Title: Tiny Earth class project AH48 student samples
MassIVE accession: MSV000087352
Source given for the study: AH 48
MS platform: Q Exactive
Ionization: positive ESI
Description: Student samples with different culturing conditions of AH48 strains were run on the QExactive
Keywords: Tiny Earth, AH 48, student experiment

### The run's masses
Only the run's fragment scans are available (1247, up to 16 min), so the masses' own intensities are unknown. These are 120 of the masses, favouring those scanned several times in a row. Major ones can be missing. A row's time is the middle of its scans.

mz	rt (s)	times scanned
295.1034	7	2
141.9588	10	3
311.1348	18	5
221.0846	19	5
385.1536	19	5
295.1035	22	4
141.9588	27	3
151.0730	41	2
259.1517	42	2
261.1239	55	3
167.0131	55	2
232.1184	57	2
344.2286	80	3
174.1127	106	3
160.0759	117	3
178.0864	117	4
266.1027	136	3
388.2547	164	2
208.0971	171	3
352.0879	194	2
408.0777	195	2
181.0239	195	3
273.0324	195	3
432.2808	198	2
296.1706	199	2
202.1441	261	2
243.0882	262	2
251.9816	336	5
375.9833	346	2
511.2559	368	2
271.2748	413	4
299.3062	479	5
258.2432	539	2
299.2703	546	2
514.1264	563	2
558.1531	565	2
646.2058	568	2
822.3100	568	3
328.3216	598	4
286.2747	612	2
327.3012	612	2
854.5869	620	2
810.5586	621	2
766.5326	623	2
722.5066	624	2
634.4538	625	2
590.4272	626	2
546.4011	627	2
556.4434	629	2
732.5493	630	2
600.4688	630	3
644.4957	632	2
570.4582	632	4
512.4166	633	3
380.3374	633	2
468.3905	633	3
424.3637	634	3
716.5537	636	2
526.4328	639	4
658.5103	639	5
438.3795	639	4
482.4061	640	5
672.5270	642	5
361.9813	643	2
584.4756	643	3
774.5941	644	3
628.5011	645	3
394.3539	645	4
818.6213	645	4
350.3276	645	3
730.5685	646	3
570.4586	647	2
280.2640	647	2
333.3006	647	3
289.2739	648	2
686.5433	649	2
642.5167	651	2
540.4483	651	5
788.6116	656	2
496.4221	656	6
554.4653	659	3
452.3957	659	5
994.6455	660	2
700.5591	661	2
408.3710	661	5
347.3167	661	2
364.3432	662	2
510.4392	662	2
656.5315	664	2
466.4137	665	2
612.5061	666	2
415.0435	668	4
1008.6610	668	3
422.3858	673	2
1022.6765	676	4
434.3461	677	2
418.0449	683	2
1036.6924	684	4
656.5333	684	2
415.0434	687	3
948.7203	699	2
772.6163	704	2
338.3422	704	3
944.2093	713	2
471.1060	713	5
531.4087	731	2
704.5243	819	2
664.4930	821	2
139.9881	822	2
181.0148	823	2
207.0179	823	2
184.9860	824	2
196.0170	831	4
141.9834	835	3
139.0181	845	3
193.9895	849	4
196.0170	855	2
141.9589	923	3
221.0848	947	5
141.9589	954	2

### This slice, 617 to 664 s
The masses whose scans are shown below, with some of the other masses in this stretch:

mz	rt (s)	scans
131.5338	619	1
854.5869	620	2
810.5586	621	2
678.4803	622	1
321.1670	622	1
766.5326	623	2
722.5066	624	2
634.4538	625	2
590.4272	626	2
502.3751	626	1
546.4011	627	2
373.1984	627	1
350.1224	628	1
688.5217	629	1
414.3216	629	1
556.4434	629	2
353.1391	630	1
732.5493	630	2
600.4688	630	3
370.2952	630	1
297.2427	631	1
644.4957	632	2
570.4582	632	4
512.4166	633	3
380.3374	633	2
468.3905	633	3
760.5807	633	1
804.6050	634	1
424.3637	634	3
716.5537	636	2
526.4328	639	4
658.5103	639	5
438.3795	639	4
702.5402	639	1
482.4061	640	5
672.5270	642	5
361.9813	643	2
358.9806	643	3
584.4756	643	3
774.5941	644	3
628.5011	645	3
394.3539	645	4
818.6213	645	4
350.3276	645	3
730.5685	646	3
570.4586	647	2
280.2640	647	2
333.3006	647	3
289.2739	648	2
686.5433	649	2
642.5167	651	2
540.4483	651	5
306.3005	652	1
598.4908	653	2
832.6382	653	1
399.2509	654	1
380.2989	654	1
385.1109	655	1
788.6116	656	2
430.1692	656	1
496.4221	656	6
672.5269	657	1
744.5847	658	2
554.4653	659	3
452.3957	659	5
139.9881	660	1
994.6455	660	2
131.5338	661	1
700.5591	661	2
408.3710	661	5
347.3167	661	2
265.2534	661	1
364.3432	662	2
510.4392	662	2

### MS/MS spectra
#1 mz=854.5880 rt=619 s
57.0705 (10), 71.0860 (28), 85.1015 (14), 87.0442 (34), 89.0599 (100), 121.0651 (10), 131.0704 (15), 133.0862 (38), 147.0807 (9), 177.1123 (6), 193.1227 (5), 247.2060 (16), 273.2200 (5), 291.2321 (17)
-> [M+NH4]+ of C43H80O15; a weak lead is CCCCCCCCCc1ccc(OCCOCCOCCOCCOCCOCCOCCOCCOCCOCCOCCOCCOCCOCCO)cc1 or something close to it.
Ranked candidates for C43H80O15 [M+NH4]+: CCCCCCCCCc1ccc(OCCOCCOCCOCCOCCOCCOCCOCCOCCOCCOCCOCCOCCOCCO)cc1, p=0.33; CCC(C)CCC(CC)c1ccc(OCCOCCOCCOCCOCCOCCOCCOCCOCCOCCOCCOCCOCCOCCO)cc1, p=0.06; CCCCCCC(C)(C)c1ccc(OCCOCCOCCOCCOCCOCCOCCOCCOCCOCCOCCOCCOCCOCCO)cc1, p=0.04; none of these, p=0.57
Fragment ions: 291.2321 C19H31O2+; 247.2060 C17H27O+; 193.1227 C12H17O2+; 177.1123 C8H17O4+; 147.0807 C10H11O+; 133.0862 C6H13O3+; 131.0704 C6H11O3+; 121.0651 C8H9O+; 89.0599 C4H9O2+; 87.0442 C4H7O2+; 85.1015 C6H13+; 71.0860 C5H11+; 57.0705 C4H9+

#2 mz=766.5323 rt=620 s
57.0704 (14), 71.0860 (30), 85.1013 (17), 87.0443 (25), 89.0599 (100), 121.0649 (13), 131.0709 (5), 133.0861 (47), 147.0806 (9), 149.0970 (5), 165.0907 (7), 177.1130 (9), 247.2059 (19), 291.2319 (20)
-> [M+NH4]+ of C39H72O13; a weak lead is CCCCCCCCCc1ccc(OCCOCCOCCOCCOCCOCCOCCOCCOCCOCCOCCOCCO)cc1 or something close to it. Likely class: Phenol ethers.
Ranked candidates for C39H72O13 [M+NH4]+: CCCCCCCCCc1ccc(OCCOCCOCCOCCOCCOCCOCCOCCOCCOCCOCCOCCO)cc1, p=0.34; CCCCCCC(C)(C)c1ccc(OCCOCCOCCOCCOCCOCCOCCOCCOCCOCCOCCOCCO)cc1, p=0.10; CCC(C)CCC(CC)c1ccc(OCCOCCOCCOCCOCCOCCOCCOCCOCCOCCOCCOCCO)cc1, p=0.06; CCCCC(CCCC)c1ccc(OCCOCCOCCOCCOCCOCCOCCOCCOCCOCCOCCOCCO)cc1, p=0.03; none of these, p=0.47
Fragment ions: 291.2319 C19H31O2+; 247.2059 C17H27O+; 177.1130 C8H17O4+; 165.0907 C10H13O2+; 149.0970 C10H13O+; 147.0806 C10H11O+; 133.0861 C6H13O3+; 131.0709 C6H11O3+; 121.0649 C8H9O+; 89.0599 C4H9O2+; 87.0443 C4H7O2+; 85.1013 C6H13+; 71.0860 C5H11+; 57.0704 C4H9+

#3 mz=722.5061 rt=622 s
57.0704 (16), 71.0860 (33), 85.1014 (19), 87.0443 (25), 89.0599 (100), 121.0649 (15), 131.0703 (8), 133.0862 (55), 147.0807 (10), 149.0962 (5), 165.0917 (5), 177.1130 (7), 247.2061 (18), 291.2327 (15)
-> [M+NH4]+ of C37H68O12; a weak lead is CCCCCCCCCc1ccc(OCCOCCOCCOCCOCCOCCOCCOCCOCCOCCOCCO)cc1 or something close to it. Likely class: Phenol ethers.
Ranked candidates for C37H68O12 [M+NH4]+: CCCCCCCCCc1ccc(OCCOCCOCCOCCOCCOCCOCCOCCOCCOCCOCCO)cc1, p=0.37; CCCCCCC(C)(C)c1ccc(OCCOCCOCCOCCOCCOCCOCCOCCOCCOCCOCCO)cc1, p=0.11; CCC(C)CCC(CC)c1ccc(OCCOCCOCCOCCOCCOCCOCCOCCOCCOCCOCCO)cc1, p=0.06; none of these, p=0.46
Fragment ions: 291.2327 C19H31O2+; 247.2061 C17H27O+; 177.1130 C8H17O4+; 165.0917 C10H13O2+; 149.0962 C10H13O+; 147.0807 C10H11O+; 133.0862 C6H13O3+; 131.0703 C6H11O3+; 121.0649 C8H9O+; 89.0599 C4H9O2+; 87.0443 C4H7O2+; 85.1014 C6H13+; 71.0860 C5H11+; 57.0704 C4H9+

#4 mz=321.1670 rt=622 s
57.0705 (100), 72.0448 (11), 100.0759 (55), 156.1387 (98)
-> Tentative formulas, best first: C13H25N2O7+ 0.29; C14H29N2O2S2+ 0.09. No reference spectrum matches.

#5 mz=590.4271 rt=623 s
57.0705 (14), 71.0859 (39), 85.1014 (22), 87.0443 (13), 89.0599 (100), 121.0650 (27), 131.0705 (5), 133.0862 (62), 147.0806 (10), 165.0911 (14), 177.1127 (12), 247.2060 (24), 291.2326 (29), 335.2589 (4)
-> [M+NH4]+ of C31H56O9; a weak lead is CCCCCCCCCc1ccc(OCCOCCOCCOCCOCCOCCOCCOCCO)cc1 or something close to it. Likely class: Phenol ethers.
Ranked candidates for C31H56O9 [M+NH4]+: CCCCCCCCCc1ccc(OCCOCCOCCOCCOCCOCCOCCOCCO)cc1, p=0.30; CCCCCCC(C)(C)c1ccc(OCCOCCOCCOCCOCCOCCOCCOCCO)cc1, p=0.20; none of these, p=0.50
Fragment ions: 291.2326 C19H31O2+; 247.2060 C17H27O+; 165.0911 C10H13O2+; 147.0806 C10H11O+; 131.0705 C6H11O3+; 121.0650 C8H9O+; 87.0443 C4H7O2+; 85.1014 C6H13+; 71.0859 C5H11+; 57.0705 C4H9+

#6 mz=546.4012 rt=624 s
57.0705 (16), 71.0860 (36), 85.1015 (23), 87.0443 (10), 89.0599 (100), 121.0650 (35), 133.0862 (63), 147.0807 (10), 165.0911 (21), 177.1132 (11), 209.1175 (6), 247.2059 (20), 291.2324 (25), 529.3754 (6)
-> [M+NH4]+ of C29H52O8; a weak lead is CCCCCCCCCc1ccc(OCCOCCOCCOCCOCCOCCOCCO)cc1 or something close to it. Likely class: Benzene and substituted derivatives.
Ranked candidates for C29H52O8 [M+NH4]+: CCCCCCCCCc1ccc(OCCOCCOCCOCCOCCOCCOCCO)cc1, p=0.22; CCCCCCC(C)(C)c1ccc(OCCOCCOCCOCCOCCOCCOCCO)cc1, p=0.18; none of these, p=0.60
Fragment ions: 529.3754 C29H53O8+; 291.2324 C19H31O2+; 247.2059 C17H27O+; 209.1175 C12H17O3+; 165.0911 C10H13O2+; 147.0807 C10H11O+; 121.0650 C8H9O+; 87.0443 C4H7O2+; 85.1015 C6H13+; 71.0860 C5H11+; 57.0705 C4H9+

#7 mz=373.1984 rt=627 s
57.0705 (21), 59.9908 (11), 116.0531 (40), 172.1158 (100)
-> Tentative formulas, best first: C18H33N2O2S2+ 0.83. If right, neutral C18H32N2O2S2, [M+H]+. If C18H33N2O2S2+: assigned ions: 172.1158 C9H18NS+, 116.0531 C5H10NS+, 59.9908 CH2NS+, 57.0705 C4H9+. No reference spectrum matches.

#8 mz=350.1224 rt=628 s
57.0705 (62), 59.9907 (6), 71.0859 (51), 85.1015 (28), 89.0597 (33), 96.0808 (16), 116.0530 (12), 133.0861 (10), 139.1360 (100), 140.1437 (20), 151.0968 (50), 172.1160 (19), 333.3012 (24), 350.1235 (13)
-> No confident formula. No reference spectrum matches.

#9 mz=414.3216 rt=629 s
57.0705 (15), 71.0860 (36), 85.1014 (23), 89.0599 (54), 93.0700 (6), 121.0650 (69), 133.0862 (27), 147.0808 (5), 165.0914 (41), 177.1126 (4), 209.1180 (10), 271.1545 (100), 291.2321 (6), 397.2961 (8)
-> Ion C23H44NO5+, likely [M+NH4]+ of C23H40O5; structure open.
Fragment ions: 397.2961 C23H41O5+; 271.1545 C14H23O5+; 209.1180 C12H17O3+; 165.0914 C10H13O2+; 147.0808 C10H11O+; 121.0650 C8H9O+; 93.0700 C7H9+; 85.1014 C6H13+; 71.0860 C5H11+; 57.0705 C4H9+

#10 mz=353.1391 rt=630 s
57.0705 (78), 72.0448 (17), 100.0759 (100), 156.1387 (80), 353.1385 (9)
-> Tentative formulas, best first: C13H25N2O7S+ 0.14. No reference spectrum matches.

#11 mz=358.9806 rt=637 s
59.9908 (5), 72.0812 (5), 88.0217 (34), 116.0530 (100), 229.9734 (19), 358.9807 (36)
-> Likely aluminium adduct ion: AlC15H8O7S+.

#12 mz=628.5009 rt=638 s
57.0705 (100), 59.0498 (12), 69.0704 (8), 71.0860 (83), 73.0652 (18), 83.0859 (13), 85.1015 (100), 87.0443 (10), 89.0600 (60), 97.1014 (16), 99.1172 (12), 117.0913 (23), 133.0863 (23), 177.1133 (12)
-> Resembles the [M+NH4]+ spectrum of Polidocanol (CCCCCCCCCCCCOCCOCCOCCOCCOCCOCCOCCOCCOCCO, m/z 600.4681); the precursor differs by +C2H4. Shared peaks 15, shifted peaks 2. Formula C32H66O10, [M+NH4]+. The scaffold is a hypothesis.
Fragment ions: 177.1133 C8H17O4+; 133.0863 C6H13O3+; 117.0913 C6H13O2+; 99.1172 C7H15+; 97.1014 C7H13+; 89.0600 C4H9O2+; 87.0443 C4H7O2+; 85.1015 C6H13+; 83.0859 C6H11+; 73.0652 C4H9O+; 71.0860 C5H11+; 69.0704 C5H9+; 57.0705 C4H9+

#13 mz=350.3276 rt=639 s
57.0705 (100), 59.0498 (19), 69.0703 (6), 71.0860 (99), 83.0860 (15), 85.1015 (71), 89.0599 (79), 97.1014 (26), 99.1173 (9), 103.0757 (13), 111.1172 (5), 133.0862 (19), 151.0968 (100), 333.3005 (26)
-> [M+NH4]+ of C19H40O4; a weak lead is 2-[2-(2-tridecoxyethoxy)ethoxy]ethanol, CCCCCCCCCCCCCOCCOCCOCCO or something close to it. Likely class: Organooxygen compounds.
Fragment ions: 333.3005 C19H41O4+; 151.0968 C6H15O4+; 111.1172 C8H15+; 103.0757 C5H11O2+; 99.1173 C7H15+; 97.1014 C7H13+; 85.1015 C6H13+; 83.0860 C6H11+; 71.0860 C5H11+; 69.0703 C5H9+; 59.0498 C3H7O+; 57.0705 C4H9+

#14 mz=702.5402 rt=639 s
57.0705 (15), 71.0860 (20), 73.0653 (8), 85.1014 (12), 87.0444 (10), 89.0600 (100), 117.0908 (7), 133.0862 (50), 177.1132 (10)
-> Ion C35H76NO12+, likely [M+NH4]+ of C35H72O12; structure open. Likely class: Organooxygen compounds.
Fragment ions: 177.1132 C8H17O4+; 133.0862 C6H13O3+; 117.0908 C6H13O2+; 89.0600 C4H9O2+; 87.0444 C4H7O2+; 85.1014 C6H13+; 73.0653 C4H9O+; 71.0860 C5H11+; 57.0705 C4H9+

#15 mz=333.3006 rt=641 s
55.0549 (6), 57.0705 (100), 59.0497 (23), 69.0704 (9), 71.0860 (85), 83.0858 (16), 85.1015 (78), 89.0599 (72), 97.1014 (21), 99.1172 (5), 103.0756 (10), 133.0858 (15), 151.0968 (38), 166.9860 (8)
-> Appears at about the same time as scan 13, and the two masses fit one molecule, C19H40O4, as [M+NH4]+ there and [M+H]+ here. So this ion is probably C19H41O4+.
Fragment ions: 151.0968 C6H15O4+; 103.0756 C5H11O2+; 99.1172 C7H15+; 97.1014 C7H13+; 85.1015 C6H13+; 83.0858 C6H11+; 71.0860 C5H11+; 69.0704 C5H9+; 59.0497 C3H7O+; 57.0705 C4H9+; 55.0549 C4H7+

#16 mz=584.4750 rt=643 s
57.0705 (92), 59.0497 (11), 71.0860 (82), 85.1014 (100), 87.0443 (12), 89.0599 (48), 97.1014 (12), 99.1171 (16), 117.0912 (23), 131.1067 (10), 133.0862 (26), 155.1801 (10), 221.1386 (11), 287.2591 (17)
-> Ion C30H66NO9+, likely [M+NH4]+ of C30H62O9; structure open. Likely class: Organooxygen compounds.
Ranked candidates for C30H62O9 [M+NH4]+: CCCCCCCCCCCCCCOCCOCCOCCOCCOCCOCCOCCOCCO, p=0.50; none of these, p=0.50
Fragment ions: 287.2591 C17H35O3+; 221.1386 C10H21O5+; 155.1801 C11H23+; 133.0862 C6H13O3+; 131.1067 C7H15O2+; 117.0912 C6H13O2+; 99.1171 C7H15+; 97.1014 C7H13+; 89.0599 C4H9O2+; 87.0443 C4H7O2+; 85.1014 C6H13+; 71.0860 C5H11+; 59.0497 C3H7O+; 57.0705 C4H9+

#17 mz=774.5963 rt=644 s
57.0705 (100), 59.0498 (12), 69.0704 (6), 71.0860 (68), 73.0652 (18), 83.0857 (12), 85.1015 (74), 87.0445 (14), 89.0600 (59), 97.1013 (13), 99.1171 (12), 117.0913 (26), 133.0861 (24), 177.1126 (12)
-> Ion C39H84NO13+, likely [M+NH4]+ of C39H80O13; structure open.
Ranked candidates for C39H80O13 [M+NH4]+: CCCCCCCCCCCCCCCOCCOCCOCCOCCOCCOCCOCCOCCOCCOCCOCCOCCO, p=0.08; CCCCCCCCCCCCCOCC(C)OCC(C)OCCOCCOCCOCCOCCOCCOCCOCCOCCOCCO (in silico), p=0.03; CCCCCCCCCCCCOCC(C)OCC(C)OCC(C)OCCOCCOCCOCCOCCOCCOCCOCCOCCO (in silico), p=0.03; none of these, p=0.86
Fragment ions: 177.1126 C8H17O4+; 133.0861 C6H13O3+; 117.0913 C6H13O2+; 99.1171 C7H15+; 97.1013 C7H13+; 89.0600 C4H9O2+; 87.0445 C4H7O2+; 85.1015 C6H13+; 83.0857 C6H11+; 73.0652 C4H9O+; 71.0860 C5H11+; 69.0704 C5H9+; 59.0498 C3H7O+; 57.0705 C4H9+

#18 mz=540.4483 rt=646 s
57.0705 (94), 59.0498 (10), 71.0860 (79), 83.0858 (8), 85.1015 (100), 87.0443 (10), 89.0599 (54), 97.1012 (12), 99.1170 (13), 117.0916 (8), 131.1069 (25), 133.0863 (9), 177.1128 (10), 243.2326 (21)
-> Ion C28H62NO8+, likely [M+NH4]+ of C28H58O8; structure open. Likely class: Organooxygen compounds.
Ranked candidates for C28H58O8 [M+NH4]+: CCCCCCCCCCCCCCOCCOCCOCCOCCOCCOCCOCCO, p=0.48; none of these, p=0.52
Fragment ions: 243.2326 C15H31O2+; 131.1069 C7H15O2+; 117.0916 C6H13O2+; 99.1170 C7H15+; 97.1012 C7H13+; 87.0443 C4H7O2+; 85.1015 C6H13+; 83.0858 C6H11+; 71.0860 C5H11+; 59.0498 C3H7O+; 57.0705 C4H9+

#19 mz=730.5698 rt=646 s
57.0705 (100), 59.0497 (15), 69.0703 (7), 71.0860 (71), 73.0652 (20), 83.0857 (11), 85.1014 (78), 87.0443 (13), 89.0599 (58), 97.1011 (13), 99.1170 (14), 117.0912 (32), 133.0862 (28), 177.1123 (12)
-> Ion C37H80NO12+, likely [M+NH4]+ of C37H76O12; structure open. Likely class: Organooxygen compounds.
Ranked candidates for C37H76O12 [M+NH4]+: CCCCCCCCCCCCOCC(C)OCC(C)OCC(C)OCCOCCOCCOCCOCCOCCOCCOCCO (in silico), p=0.12; CCCCCCCCCCCCCCCOCCOCCOCCOCCOCCOCCOCCOCCOCCOCCOCCO, p=0.06; none of these, p=0.82
Fragment ions: 177.1123 C8H17O4+; 133.0862 C6H13O3+; 117.0912 C6H13O2+; 99.1170 C7H15+; 97.1011 C7H13+; 89.0599 C4H9O2+; 87.0443 C4H7O2+; 85.1014 C6H13+; 83.0857 C6H11+; 73.0652 C4H9O+; 71.0860 C5H11+; 69.0703 C5H9+; 59.0497 C3H7O+; 57.0705 C4H9+

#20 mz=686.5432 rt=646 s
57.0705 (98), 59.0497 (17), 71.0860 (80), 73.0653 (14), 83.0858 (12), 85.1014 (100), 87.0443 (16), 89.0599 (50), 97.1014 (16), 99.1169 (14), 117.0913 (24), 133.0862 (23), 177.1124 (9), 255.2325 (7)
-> Ion C35H76NO11+, likely [M+NH4]+ of C35H72O11; structure open. Likely class: Organooxygen compounds.
Ranked candidates for C35H72O11 [M+NH4]+: CCCCCCCCCCOCC(C)OCC(C)OCC(C)OCC(C)OCC(C)OCCOCCOCCOCCOCCO (in silico), p=0.20; none of these, p=0.80
Fragment ions: 255.2325 C16H31O2+; 177.1124 C8H17O4+; 133.0862 C6H13O3+; 117.0913 C6H13O2+; 99.1169 C7H15+; 97.1014 C7H13+; 89.0599 C4H9O2+; 87.0443 C4H7O2+; 85.1014 C6H13+; 83.0858 C6H11+; 73.0653 C4H9O+; 71.0860 C5H11+; 59.0497 C3H7O+; 57.0705 C4H9+

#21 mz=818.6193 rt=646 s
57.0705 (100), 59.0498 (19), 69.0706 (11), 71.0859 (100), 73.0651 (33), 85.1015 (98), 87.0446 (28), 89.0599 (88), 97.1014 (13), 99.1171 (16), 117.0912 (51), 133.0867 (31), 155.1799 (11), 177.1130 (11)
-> Ion C41H88NO14+, likely [M+NH4]+ of C41H84O14; structure open. Likely class: Organooxygen compounds.
Ranked candidates for C41H84O14 [M+NH4]+: CCCCCCCCCCCCCCCOCCOCCOCCOCCOCCOCCOCCOCCOCCOCCOCCOCCOCCO, p=0.51; none of these, p=0.49
Fragment ions: 177.1130 C8H17O4+; 155.1799 C11H23+; 133.0867 C6H13O3+; 117.0912 C6H13O2+; 99.1171 C7H15+; 97.1014 C7H13+; 89.0599 C4H9O2+; 87.0446 C4H7O2+; 85.1015 C6H13+; 73.0651 C4H9O+; 71.0859 C5H11+; 69.0706 C5H9+; 59.0498 C3H7O+; 57.0705 C4H9+

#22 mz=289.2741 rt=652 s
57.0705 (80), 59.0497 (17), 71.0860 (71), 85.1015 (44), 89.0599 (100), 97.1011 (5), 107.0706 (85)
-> Ion C17H37O3+, likely [M+H]+ of C17H36O3; structure open. Likely class: Organooxygen compounds.
Ranked candidates for C17H36O3 [M+H]+: 2-(2-tridecoxyethoxy)ethanol, CCCCCCCCCCCCCOCCOCCO, p=0.27; none of these, p=0.73
Fragment ions: 107.0706 C4H11O3+; 97.1011 C7H13+; 85.1015 C6H13+; 71.0860 C5H11+; 59.0497 C3H7O+; 57.0705 C4H9+

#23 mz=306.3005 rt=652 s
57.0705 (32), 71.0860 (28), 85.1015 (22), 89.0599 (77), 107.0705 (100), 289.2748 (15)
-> Appears at about the same time as scan 22, and the two masses fit one molecule, C17H36O3, as [M+H]+ there and [M+NH4]+ here. That would make the ion C17H40NO3+.
Ranked candidates for C17H36O3 [M+NH4]+: 2-(2-tridecoxyethoxy)ethanol, CCCCCCCCCCCCCOCCOCCO, p=0.16; none of these, p=0.84
Fragment ions: 289.2748 C17H37O3+; 107.0705 C4H11O3+; 85.1015 C6H13+; 71.0860 C5H11+; 57.0705 C4H9+

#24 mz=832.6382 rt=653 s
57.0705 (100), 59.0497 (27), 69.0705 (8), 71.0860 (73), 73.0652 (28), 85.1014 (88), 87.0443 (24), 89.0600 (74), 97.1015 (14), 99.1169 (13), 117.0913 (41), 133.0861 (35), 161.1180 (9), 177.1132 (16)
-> [M+NH4]+ of C42H86O14; a weak lead is CCCCCCCCCCCCCCCCOCCOCCOCCOCCOCCOCCOCCOCCOCCOCCOCCOCCOCCO or something close to it. Likely class: Organooxygen compounds.
Fragment ions: 177.1132 C8H17O4+; 161.1180 C8H17O3+; 133.0861 C6H13O3+; 117.0913 C6H13O2+; 99.1169 C7H15+; 97.1015 C7H13+; 89.0600 C4H9O2+; 87.0443 C4H7O2+; 85.1014 C6H13+; 73.0652 C4H9O+; 71.0860 C5H11+; 69.0705 C5H9+; 59.0497 C3H7O+; 57.0705 C4H9+

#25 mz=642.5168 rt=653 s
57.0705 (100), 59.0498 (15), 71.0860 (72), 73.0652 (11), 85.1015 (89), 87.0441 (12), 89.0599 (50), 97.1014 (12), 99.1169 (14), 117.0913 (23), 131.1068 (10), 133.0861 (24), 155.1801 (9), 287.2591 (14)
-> Ion C33H72NO10+, likely [M+NH4]+ of C33H68O10; structure open. Likely class: Organooxygen compounds.
Ranked candidates for C33H68O10 [M+NH4]+: CCCCCCCCCCCCOCC(C)OCC(C)OCC(C)OCCOCCOCCOCCOCCOCCO, p=0.15; CCCCCCCCCCCCCOCC(C)OCC(C)OCCOCCOCCOCCOCCOCCOCCO, p=0.06; none of these, p=0.79
Fragment ions: 287.2591 C17H35O3+; 155.1801 C11H23+; 133.0861 C6H13O3+; 131.1068 C7H15O2+; 117.0913 C6H13O2+; 99.1169 C7H15+; 97.1014 C7H13+; 89.0599 C4H9O2+; 87.0441 C4H7O2+; 85.1015 C6H13+; 73.0652 C4H9O+; 71.0860 C5H11+; 59.0498 C3H7O+; 57.0705 C4H9+

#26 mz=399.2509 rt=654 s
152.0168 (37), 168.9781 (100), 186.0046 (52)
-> Tentative formulas, best first: C21H39N2OS2+ 0.16. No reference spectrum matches.

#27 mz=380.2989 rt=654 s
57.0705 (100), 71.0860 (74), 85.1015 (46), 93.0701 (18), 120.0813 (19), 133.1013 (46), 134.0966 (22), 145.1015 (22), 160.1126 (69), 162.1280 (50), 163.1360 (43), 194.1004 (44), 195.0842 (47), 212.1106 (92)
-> Tentative formulas, best first: C23H42NOS+ 0.28. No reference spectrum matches.

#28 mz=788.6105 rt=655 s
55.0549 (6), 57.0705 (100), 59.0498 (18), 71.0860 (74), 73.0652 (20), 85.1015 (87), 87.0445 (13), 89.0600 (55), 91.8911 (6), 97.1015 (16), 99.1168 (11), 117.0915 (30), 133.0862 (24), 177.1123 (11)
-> Ion C40H86NO13+, likely [M+NH4]+ of C40H82O13; structure open. Likely class: Organooxygen compounds.
Ranked candidates for C40H82O13 [M+NH4]+: CCCCCCCCCCCCOCC(C)OCC(C)OCC(C)OCC(C)OCCOCCOCCOCCOCCOCCOCCOCCO (in silico), p=0.17; CCCCCCCCCCCCCCCCOCCOCCOCCOCCOCCOCCOCCOCCOCCOCCOCCOCCO, p=0.03; none of these, p=0.80
Fragment ions: 177.1123 C8H17O4+; 133.0862 C6H13O3+; 117.0915 C6H13O2+; 99.1168 C7H15+; 97.1015 C7H13+; 89.0600 C4H9O2+; 87.0445 C4H7O2+; 85.1015 C6H13+; 73.0652 C4H9O+; 71.0860 C5H11+; 59.0498 C3H7O+; 57.0705 C4H9+; 55.0549 C4H7+

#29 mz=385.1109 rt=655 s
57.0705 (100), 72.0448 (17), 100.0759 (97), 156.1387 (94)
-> No confident formula. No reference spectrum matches.

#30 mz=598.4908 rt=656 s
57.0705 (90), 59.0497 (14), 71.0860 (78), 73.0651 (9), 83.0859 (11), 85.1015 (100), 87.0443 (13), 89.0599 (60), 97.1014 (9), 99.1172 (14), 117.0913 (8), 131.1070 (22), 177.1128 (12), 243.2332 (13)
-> [M+NH4]+ of C31H64O9; a weak lead is CCCCCCCCCCCCCCCOCCOCCOCCOCCOCCOCCOCCOCCO or something close to it. Likely class: Organooxygen compounds.
Fragment ions: 243.2332 C15H31O2+; 131.1070 C7H15O2+; 117.0913 C6H13O2+; 99.1172 C7H15+; 97.1014 C7H13+; 87.0443 C4H7O2+; 85.1015 C6H13+; 83.0859 C6H11+; 73.0651 C4H9O+; 71.0860 C5H11+; 59.0497 C3H7O+; 57.0705 C4H9+

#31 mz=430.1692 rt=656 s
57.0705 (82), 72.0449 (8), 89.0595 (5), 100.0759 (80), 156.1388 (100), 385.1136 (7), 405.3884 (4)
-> No confident formula. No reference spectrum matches.

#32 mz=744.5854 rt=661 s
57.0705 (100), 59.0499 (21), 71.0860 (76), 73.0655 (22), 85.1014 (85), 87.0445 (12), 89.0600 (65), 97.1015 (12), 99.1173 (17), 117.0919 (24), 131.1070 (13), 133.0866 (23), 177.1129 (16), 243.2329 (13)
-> Ion C38H82NO12+, likely [M+NH4]+ of C38H78O12; structure open. Likely class: Organooxygen compounds.
Ranked candidates for C38H78O12 [M+NH4]+: CCCCCCCCCCCCOCC(C)OCC(C)OCC(C)OCC(C)OCCOCCOCCOCCOCCOCCOCCO (in silico), p=0.15; none of these, p=0.85
Fragment ions: 243.2329 C15H31O2+; 177.1129 C8H17O4+; 133.0866 C6H13O3+; 131.1070 C7H15O2+; 117.0919 C6H13O2+; 99.1173 C7H15+; 97.1015 C7H13+; 89.0600 C4H9O2+; 87.0445 C4H7O2+; 85.1014 C6H13+; 73.0655 C4H9O+; 71.0860 C5H11+; 59.0499 C3H7O+; 57.0705 C4H9+

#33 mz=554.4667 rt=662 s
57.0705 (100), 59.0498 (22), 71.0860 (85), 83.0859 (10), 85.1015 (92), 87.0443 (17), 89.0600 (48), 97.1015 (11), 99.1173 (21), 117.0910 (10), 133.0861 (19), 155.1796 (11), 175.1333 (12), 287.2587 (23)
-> Ion C29H64NO8+, likely [M+NH4]+ of C29H60O8; structure open. Likely class: Organooxygen compounds.
Ranked candidates for C29H60O8 [M+NH4]+: CCCCCCCCCCCCOCC(C)OCC(C)OCC(C)OCCOCCOCCOCCO, p=0.24; CCCCCCCCCCCCCOCC(C)OCC(C)OCCOCCOCCOCCOCCO, p=0.08; CCCCCCCCCCCCCCOCC(C)OCCOCCOCCOCCOCCOCCO, p=0.06; CCCCCCCCCCCCCCCOCCOCCOCCOCCOCCOCCOCCO, p=0.06; CCCCCCCCCCCOCC(C)OCC(C)OCC(C)OCC(C)OCCOCCOCCO (in silico), p=0.04; none of these, p=0.52
Fragment ions: 287.2587 C17H35O3+; 175.1333 C9H19O3+; 155.1796 C11H23+; 117.0910 C6H13O2+; 99.1173 C7H15+; 97.1015 C7H13+; 87.0443 C4H7O2+; 85.1015 C6H13+; 83.0859 C6H11+; 71.0860 C5H11+; 59.0498 C3H7O+; 57.0705 C4H9+

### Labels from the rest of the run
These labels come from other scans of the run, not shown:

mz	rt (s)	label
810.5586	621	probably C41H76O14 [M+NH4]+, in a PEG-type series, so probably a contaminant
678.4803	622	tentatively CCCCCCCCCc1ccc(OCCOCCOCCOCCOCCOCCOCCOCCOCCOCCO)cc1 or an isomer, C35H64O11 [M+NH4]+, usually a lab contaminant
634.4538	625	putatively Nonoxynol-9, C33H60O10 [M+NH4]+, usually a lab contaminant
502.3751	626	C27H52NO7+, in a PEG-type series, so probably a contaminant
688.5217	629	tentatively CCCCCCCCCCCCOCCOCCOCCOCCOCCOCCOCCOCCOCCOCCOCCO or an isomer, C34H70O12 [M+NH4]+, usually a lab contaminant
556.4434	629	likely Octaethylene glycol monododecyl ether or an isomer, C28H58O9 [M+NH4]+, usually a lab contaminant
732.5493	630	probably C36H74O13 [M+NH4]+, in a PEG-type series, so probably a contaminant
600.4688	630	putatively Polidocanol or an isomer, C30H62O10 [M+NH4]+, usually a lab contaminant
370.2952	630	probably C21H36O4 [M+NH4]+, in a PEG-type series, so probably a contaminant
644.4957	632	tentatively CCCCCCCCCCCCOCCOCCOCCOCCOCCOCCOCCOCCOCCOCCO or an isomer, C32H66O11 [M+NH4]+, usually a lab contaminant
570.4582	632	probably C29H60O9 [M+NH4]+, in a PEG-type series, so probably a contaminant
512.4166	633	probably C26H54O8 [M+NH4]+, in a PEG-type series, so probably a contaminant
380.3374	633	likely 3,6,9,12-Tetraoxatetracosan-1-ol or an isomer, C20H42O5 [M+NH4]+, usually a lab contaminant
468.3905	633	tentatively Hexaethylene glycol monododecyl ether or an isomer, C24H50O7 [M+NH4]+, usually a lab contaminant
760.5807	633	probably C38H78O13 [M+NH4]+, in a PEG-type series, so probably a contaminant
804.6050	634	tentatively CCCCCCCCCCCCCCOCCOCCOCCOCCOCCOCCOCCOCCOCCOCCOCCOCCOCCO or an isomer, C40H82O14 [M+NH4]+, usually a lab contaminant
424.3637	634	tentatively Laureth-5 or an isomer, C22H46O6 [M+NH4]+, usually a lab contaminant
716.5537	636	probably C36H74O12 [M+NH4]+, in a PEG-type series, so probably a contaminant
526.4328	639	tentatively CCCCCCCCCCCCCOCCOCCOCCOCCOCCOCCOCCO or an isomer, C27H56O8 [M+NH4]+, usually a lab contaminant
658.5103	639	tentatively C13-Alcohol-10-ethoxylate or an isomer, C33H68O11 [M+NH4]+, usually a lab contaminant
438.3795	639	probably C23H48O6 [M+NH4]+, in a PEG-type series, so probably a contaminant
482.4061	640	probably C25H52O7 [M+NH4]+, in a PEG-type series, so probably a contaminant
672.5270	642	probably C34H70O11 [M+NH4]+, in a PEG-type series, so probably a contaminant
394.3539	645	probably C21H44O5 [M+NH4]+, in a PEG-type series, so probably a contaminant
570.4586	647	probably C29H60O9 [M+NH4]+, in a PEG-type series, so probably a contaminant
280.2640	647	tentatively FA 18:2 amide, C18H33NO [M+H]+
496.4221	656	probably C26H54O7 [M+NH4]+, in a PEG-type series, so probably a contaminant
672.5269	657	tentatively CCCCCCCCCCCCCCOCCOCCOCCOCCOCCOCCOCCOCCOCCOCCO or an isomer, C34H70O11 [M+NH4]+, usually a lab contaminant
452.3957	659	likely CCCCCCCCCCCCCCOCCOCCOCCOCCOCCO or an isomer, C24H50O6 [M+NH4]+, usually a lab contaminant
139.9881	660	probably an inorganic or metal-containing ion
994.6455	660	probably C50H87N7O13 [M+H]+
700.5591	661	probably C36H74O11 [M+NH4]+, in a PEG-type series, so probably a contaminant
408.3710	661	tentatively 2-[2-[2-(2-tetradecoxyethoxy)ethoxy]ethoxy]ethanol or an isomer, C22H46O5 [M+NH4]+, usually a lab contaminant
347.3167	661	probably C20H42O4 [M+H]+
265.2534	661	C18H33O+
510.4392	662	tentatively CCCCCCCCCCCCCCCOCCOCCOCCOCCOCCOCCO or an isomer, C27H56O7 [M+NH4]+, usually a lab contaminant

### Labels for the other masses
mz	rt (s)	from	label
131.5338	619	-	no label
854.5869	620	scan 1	tentatively CCCCCCCCCc1ccc(OCCOCCOCCOCCOCCOCCOCCOCCOCCOCCOCCOCCOCCOCCO)cc1 or an isomer, C43H80O15 [M+NH4]+, usually a lab contaminant
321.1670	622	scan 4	no label
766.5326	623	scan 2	tentatively CCCCCCCCCc1ccc(OCCOCCOCCOCCOCCOCCOCCOCCOCCOCCOCCOCCO)cc1 or an isomer, C39H72O13 [M+NH4]+, usually a lab contaminant
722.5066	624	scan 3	tentatively CCCCCCCCCc1ccc(OCCOCCOCCOCCOCCOCCOCCOCCOCCOCCOCCO)cc1 or an isomer, C37H68O12 [M+NH4]+, usually a lab contaminant
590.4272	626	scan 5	tentatively CCCCCCCCCc1ccc(OCCOCCOCCOCCOCCOCCOCCOCCO)cc1 or an isomer, C31H56O9 [M+NH4]+, usually a lab contaminant
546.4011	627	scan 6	tentatively CCCCCCCCCc1ccc(OCCOCCOCCOCCOCCOCCOCCO)cc1 or an isomer, C29H52O8 [M+NH4]+, usually a lab contaminant
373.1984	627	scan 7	no label
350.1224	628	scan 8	no label
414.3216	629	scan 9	probably C23H40O5 [M+NH4]+, in a PEG-type series, so probably a contaminant
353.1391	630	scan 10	no label
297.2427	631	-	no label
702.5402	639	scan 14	probably C35H72O12 [M+NH4]+
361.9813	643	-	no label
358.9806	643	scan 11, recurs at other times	probably an aluminium adduct ion (perhaps background, or a peak's tail)
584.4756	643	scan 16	probably C30H62O9 [M+NH4]+, in a PEG-type series, so probably a contaminant
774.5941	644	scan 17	probably C39H80O13 [M+NH4]+, in a PEG-type series, so probably a contaminant
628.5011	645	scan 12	probably C32H66O10 [M+NH4]+, in a PEG-type series, so probably a contaminant
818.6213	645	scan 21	probably C41H84O14 [M+NH4]+, in a PEG-type series, so probably a contaminant
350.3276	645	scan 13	tentatively 2-[2-(2-tridecoxyethoxy)ethoxy]ethanol or an isomer, C19H40O4 [M+NH4]+, usually a lab contaminant
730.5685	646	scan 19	probably C37H76O12 [M+NH4]+, in a PEG-type series, so probably a contaminant
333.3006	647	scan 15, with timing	probably [M+H]+ of the molecule that gives 350.3276 (tentatively 2-[2-(2-tridecoxyethoxy)ethoxy]ethanol or an isomer), usually a lab contaminant
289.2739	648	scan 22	probably C17H36O3 [M+H]+
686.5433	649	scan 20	probably C35H72O11 [M+NH4]+, in a PEG-type series, so probably a contaminant
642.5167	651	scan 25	probably C33H68O10 [M+NH4]+, in a PEG-type series, so probably a contaminant
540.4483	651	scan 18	probably C28H58O8 [M+NH4]+, in a PEG-type series, so probably a contaminant
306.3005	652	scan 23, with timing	probably [M+NH4]+ of the molecule that gives 289.2739 (C17H36O3)
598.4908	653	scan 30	tentatively CCCCCCCCCCCCCCCOCCOCCOCCOCCOCCOCCOCCOCCO or an isomer, C31H64O9 [M+NH4]+, usually a lab contaminant
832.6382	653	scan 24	tentatively CCCCCCCCCCCCCCCCOCCOCCOCCOCCOCCOCCOCCOCCOCCOCCOCCOCCOCCO or an isomer, C42H86O14 [M+NH4]+, usually a lab contaminant
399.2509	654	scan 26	no label
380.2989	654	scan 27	no label
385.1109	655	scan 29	no label
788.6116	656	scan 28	probably C40H82O13 [M+NH4]+, in a PEG-type series, so probably a contaminant
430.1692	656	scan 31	no label
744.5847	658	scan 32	probably C38H78O12 [M+NH4]+, in a PEG-type series, so probably a contaminant
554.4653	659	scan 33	probably C29H60O8 [M+NH4]+, in a PEG-type series, so probably a contaminant
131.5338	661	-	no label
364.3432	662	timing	probably [M+NH4]+ of the molecule that gives 347.3167 (C20H42O4)

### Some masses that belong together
- At 645 s, 2 masses probably come from one molecule, tentatively 2-[2-(2-tridecoxyethoxy)ethoxy]ethanol or an isomer (C19H40O4), usually a lab contaminant: 350.3276 [M+NH4]+ and 333.3006 [M+H]+.
- At 648 s, 2 masses probably come from one molecule, C17H36O3: 289.2739 [M+H]+ and 306.3005 [M+NH4]+.
- At 661 s, 2 masses probably come from one molecule, C20H42O4: 347.3167 [M+H]+ and 364.3432 [M+NH4]+.